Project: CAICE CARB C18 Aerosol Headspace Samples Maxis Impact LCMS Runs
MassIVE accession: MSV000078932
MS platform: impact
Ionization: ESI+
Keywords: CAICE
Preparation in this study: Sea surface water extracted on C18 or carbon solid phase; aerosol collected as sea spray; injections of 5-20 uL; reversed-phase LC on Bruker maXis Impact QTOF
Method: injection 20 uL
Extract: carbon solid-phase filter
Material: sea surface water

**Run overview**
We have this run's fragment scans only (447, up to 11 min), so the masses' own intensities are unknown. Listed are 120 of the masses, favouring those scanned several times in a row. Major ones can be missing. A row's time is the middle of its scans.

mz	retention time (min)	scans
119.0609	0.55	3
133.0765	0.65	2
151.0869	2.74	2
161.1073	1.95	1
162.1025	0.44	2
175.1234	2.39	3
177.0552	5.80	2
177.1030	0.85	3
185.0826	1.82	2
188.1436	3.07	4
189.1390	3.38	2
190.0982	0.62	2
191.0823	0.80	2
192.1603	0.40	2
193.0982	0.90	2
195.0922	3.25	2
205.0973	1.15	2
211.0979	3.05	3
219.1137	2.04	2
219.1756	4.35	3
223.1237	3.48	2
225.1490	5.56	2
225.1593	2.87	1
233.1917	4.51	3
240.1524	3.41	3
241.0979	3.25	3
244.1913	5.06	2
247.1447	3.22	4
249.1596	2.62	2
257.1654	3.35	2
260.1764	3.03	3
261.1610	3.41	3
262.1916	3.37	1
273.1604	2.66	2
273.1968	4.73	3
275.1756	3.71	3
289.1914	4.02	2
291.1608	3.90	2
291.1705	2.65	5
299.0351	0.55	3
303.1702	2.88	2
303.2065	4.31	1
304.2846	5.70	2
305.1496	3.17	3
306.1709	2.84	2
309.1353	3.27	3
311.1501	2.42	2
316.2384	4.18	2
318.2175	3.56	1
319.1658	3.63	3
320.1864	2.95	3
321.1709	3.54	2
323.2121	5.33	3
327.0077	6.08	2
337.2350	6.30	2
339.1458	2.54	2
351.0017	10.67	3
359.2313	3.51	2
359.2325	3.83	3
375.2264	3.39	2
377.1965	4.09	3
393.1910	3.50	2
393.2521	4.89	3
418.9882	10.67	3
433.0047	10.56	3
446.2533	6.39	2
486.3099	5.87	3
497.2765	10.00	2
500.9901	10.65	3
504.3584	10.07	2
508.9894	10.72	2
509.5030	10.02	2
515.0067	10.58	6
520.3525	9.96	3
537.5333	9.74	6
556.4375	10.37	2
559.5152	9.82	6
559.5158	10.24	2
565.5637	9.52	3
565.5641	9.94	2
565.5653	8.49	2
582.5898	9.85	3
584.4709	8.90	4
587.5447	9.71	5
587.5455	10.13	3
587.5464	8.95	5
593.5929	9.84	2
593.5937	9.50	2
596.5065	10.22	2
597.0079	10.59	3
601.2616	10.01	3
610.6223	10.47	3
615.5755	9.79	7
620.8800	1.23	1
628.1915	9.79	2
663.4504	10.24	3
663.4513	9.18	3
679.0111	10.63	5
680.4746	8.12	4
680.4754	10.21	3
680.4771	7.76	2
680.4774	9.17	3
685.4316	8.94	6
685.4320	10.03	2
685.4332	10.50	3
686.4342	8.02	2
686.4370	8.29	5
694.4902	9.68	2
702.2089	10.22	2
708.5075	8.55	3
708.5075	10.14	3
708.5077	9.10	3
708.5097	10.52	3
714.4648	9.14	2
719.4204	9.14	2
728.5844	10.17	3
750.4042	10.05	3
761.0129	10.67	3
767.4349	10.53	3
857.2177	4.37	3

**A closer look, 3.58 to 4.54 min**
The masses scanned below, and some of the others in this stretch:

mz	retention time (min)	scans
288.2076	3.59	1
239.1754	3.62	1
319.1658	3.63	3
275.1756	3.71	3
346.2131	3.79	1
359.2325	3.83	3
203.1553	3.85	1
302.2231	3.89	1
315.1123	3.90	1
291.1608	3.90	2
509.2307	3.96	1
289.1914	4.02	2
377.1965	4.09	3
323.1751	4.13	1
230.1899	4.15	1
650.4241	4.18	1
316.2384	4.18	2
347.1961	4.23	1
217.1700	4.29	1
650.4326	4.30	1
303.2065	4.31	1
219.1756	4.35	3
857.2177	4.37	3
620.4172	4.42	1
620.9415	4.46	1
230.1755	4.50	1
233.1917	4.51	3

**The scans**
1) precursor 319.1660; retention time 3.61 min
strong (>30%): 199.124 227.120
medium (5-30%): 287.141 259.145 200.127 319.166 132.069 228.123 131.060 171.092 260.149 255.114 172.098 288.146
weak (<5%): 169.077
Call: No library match. Candidate ion formulas, none certain: C17H23N2O4+ 0.08. Neutral losses: CH4O to 287.141, C2H4O2 to 259.145.

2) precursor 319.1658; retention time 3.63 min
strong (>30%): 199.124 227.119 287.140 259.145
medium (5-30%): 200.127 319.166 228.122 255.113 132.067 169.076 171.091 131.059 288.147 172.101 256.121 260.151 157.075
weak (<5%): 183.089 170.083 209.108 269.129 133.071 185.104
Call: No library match. Candidate ion formulas, none certain: C17H23N2O4+ 0.10. Neutral losses: CH4O to 287.140, C2H4O2 to 259.145.

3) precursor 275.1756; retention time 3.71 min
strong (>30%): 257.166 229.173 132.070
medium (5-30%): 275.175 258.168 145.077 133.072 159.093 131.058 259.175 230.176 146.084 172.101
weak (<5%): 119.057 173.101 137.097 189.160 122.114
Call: [M+H]+ of C16H22N2O2, probably 9-(1H-benzimidazol-2-yl)nonanoic acid, O=C(O)CCCCCCCCc1nc2ccccc2[nH]1. Confidence 0.70.
Structure candidates for C16H22N2O2 [M+H]+, most likely first:
9-(1H-benzimidazol-2-yl)nonanoic acid, O=C(O)CCCCCCCCc1nc2ccccc2[nH]1 0.70
none of these 0.30
Fragment ions:
m/z 145.077 C9H9N2+ from *CCc1nc2ccccc2[nH]1
m/z 159.093 C10H11N2+ from *CCCc1nc2ccccc2[nH]1
m/z 257.166 C16H21N2O+ (H2O lost)
m/z 275.175 C16H23N2O2+ (precursor)

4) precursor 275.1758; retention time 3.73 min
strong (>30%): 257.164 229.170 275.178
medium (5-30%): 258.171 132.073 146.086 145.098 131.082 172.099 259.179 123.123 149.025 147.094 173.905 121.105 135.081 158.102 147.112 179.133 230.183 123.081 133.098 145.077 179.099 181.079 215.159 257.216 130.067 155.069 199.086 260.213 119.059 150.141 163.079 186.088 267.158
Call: Likely formula C16H22N2O2 ([M+H]+, ion C16H23N2O2+). This scan alone may not settle the call. Confidence 0.73.
Fragment ions:
m/z 119.059 C7H7N2+
m/z 123.081 C8H11O+
m/z 130.067 C9H8N+
m/z 131.082 C5H11N2O2+
m/z 133.098 C5H13N2O2+
m/z 135.081 C9H11O+
m/z 145.077 C9H9N2+
m/z 145.098 C6H13N2O2+
m/z 147.112 C6H15N2O2+
m/z 229.170 C15H21N2+ (CH2O2 lost)
m/z 257.164 C16H21N2O+ (H2O lost)
m/z 275.178 C16H23N2O2+ (precursor)

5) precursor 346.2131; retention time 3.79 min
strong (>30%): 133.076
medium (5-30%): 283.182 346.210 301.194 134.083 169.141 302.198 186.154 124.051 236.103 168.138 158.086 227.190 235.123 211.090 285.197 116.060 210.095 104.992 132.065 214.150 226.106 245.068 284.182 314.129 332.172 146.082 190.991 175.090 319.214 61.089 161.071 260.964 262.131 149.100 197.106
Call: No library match. Candidate ion formulas, none certain: C17H33NO4P+ 0.12. Neutral losses: CH3NO to 301.194.

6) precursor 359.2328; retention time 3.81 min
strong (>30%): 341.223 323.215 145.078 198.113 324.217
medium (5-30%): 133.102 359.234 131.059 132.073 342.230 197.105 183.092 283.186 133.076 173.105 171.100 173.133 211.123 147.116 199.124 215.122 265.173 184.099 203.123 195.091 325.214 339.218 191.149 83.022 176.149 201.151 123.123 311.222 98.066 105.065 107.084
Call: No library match. Formula: undetermined. Neutral losses: H2O to 341.223, 2 H2O to 323.215.

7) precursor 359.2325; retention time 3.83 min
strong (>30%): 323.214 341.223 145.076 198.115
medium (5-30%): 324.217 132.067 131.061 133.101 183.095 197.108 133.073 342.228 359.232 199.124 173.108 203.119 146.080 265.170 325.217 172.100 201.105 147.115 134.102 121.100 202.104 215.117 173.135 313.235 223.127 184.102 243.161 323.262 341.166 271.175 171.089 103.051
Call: Best ion formula, uncertain: C21H31N2O3+. Confidence 0.59.
Fragment ions:
m/z 103.051 C3H7N2O2+
m/z 121.100 C9H13+
m/z 131.061 C8H7N2+
m/z 132.067 C5H10NO3+
m/z 133.101 C10H13+
m/z 145.076 C9H9N2+
m/z 147.115 C11H15+
m/z 173.108 C11H13N2+
m/z 197.108 C13H13N2+
m/z 199.124 C13H15N2+
m/z 201.105 C12H13N2O+
m/z 203.119 C12H15N2O+
m/z 215.117 C13H15N2O+
m/z 265.170 C18H21N2+
m/z 323.214 C21H27N2O+ (2 H2O lost)
m/z 341.223 C21H29N2O2+ (H2O lost)
m/z 359.232 C21H31N2O3+ (precursor)

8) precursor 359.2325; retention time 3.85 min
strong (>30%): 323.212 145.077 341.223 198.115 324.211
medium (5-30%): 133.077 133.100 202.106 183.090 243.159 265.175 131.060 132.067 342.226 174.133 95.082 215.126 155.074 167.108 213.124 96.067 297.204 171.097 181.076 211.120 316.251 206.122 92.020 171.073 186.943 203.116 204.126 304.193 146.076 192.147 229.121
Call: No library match. Formula: undetermined. Neutral losses: H2O to 341.223, 2 H2O to 323.212.

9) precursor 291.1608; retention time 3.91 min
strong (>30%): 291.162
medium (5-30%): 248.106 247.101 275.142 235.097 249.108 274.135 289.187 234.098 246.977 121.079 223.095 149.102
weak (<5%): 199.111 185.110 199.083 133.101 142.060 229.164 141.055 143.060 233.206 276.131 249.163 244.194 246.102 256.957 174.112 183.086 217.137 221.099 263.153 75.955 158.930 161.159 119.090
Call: Composition C18H19N4+; not identified further. This scan alone may not settle the call.

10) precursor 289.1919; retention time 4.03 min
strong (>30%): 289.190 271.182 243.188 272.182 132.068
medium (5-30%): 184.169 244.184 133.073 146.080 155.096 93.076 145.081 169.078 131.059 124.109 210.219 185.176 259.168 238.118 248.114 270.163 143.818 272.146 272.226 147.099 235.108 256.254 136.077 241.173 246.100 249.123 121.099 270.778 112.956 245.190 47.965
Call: Best ion formula, uncertain: C17H25N2O2+. Much of the strong signal is not assigned to this ion.

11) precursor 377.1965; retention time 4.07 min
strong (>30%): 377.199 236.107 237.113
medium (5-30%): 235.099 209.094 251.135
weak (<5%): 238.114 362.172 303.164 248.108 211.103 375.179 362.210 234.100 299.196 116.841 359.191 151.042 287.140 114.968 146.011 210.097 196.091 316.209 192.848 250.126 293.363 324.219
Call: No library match. Candidate ion formulas, none certain: C20H30N2O3P+ 0.19.

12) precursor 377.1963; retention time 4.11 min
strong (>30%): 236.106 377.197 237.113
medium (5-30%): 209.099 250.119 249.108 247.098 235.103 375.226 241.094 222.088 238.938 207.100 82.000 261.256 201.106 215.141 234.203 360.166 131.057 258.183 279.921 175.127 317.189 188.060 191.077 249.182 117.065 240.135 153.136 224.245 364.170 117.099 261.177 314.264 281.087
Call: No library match. Formula: undetermined.

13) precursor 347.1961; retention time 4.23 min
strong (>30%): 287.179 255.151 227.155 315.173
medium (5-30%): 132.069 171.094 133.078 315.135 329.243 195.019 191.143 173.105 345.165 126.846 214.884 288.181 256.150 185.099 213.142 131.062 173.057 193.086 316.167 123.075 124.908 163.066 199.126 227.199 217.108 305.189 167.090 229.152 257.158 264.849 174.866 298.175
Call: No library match. Formula: undetermined. Neutral losses: CH4O to 315.173, C2H2O to 305.189, C2H4O2 to 287.179.

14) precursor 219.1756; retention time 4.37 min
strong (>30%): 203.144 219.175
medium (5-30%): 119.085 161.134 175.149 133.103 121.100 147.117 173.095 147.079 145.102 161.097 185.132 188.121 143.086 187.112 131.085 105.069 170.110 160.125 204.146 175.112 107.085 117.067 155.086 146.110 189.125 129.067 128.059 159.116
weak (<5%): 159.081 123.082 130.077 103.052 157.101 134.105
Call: Composition C15H23O+; not identified further. This scan alone may not settle the call. Confidence 0.98.
Fragment ions:
m/z 105.069 C8H9+
m/z 107.085 C8H11+
m/z 119.085 C9H11+
m/z 121.100 C9H13+ (C6H10O lost)
m/z 131.085 C10H11+ (C5H12O lost)
m/z 133.103 C10H13+ (C5H10O lost)
m/z 145.102 C11H13+ (C4H10O lost)
m/z 147.079 C10H11O+ (C5H12 lost)
m/z 147.117 C11H15+ (C4H8O lost)
m/z 157.101 C12H13+
m/z 159.116 C12H15+ (C3H8O lost)
m/z 161.097 C11H13O+ (C4H10 lost)
m/z 161.134 C12H17+ (C3H6O lost)
m/z 175.112 C12H15O+ (C3H8 lost)
m/z 175.149 C13H19+ (C2H4O lost)
m/z 185.132 C14H17+
m/z 203.144 C14H19O+ (CH4 lost)
m/z 219.175 C15H23O+ (precursor)

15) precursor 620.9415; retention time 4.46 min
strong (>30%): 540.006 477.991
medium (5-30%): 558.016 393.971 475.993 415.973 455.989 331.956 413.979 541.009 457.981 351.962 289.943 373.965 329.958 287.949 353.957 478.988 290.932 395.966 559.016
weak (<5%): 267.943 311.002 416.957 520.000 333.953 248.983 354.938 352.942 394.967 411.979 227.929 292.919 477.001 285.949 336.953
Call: Reads as inorganic or metal-containing ion. Confidence 0.80.

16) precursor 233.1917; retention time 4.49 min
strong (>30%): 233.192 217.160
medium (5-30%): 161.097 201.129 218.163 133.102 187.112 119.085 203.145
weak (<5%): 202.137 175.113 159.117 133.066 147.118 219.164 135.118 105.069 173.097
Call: Likely formula C16H24O ([M+H]+, ion C16H25O+). Confidence 0.79.
Structure candidates for C16H24O [M+H]+, most likely first:
1-(3,5-ditert-butylphenyl)ethanone, CC(=O)c1cc(C(C)(C)C)cc(C(C)(C)C)c1 0.10
none of these 0.90
Fragment ions:
m/z 119.085 C9H11+
m/z 133.066 C9H9O+
m/z 133.102 C10H13+
m/z 147.118 C11H15+ (C5H10O lost)
m/z 159.117 C12H15+ (C4H10O lost)
m/z 161.097 C11H13O+ (C5H12 lost)
m/z 175.113 C12H15O+ (C4H10 lost)
m/z 203.145 C14H19O+ (C2H6 lost)
m/z 217.160 C15H21O+ (CH4 lost)
m/z 233.192 C16H25O+ (precursor)

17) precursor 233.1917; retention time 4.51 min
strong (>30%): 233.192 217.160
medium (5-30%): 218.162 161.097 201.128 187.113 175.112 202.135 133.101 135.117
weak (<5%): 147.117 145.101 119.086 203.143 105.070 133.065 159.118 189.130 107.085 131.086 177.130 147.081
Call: Likely formula C16H24O ([M+H]+, ion C16H25O+). Confidence 0.78.
Structure candidates for C16H24O [M+H]+, most likely first:
1-(3,5-ditert-butylphenyl)ethanone, CC(=O)c1cc(C(C)(C)C)cc(C(C)(C)C)c1 0.10
none of these 0.90
Fragment ions:
m/z 105.070 C8H9+
m/z 119.086 C9H11+
m/z 133.065 C9H9O+
m/z 133.101 C10H13+
m/z 135.117 C10H15+ (C6H10O lost)
m/z 145.101 C11H13+ (C5H12O lost)
m/z 147.117 C11H15+ (C5H10O lost)
m/z 159.118 C12H15+ (C4H10O lost)
m/z 161.097 C11H13O+ (C5H12 lost)
m/z 175.112 C12H15O+ (C4H10 lost)
m/z 203.143 C14H19O+ (C2H6 lost)
m/z 217.160 C15H21O+ (CH4 lost)
m/z 233.192 C16H25O+ (precursor)

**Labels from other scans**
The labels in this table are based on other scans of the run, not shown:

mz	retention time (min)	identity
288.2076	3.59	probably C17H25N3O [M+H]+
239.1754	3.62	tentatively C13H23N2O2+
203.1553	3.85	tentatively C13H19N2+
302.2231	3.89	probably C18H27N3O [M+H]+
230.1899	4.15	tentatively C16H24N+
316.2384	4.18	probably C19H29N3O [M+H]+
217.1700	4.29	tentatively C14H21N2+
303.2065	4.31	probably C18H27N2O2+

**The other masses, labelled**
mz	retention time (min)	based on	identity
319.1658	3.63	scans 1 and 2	unlabelled
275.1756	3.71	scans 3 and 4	likely 9-(1H-benzimidazol-2-yl)nonanoic acid, C16H22N2O2 [M+H]+
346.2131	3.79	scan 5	unlabelled
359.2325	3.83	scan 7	tentatively C21H31N2O3+
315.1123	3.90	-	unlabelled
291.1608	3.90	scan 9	probably C18H19N4+
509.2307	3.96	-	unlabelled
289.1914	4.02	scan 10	tentatively C17H25N2O2+ (the spectrum may be mixed)
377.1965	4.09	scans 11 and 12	unlabelled
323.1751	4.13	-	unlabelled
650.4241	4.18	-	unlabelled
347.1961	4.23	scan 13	unlabelled
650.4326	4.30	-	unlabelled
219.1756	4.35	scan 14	probably C15H23O+
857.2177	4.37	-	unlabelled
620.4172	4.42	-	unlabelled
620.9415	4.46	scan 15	probably an inorganic or metal-containing ion
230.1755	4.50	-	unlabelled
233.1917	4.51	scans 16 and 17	probably C16H24O [M+H]+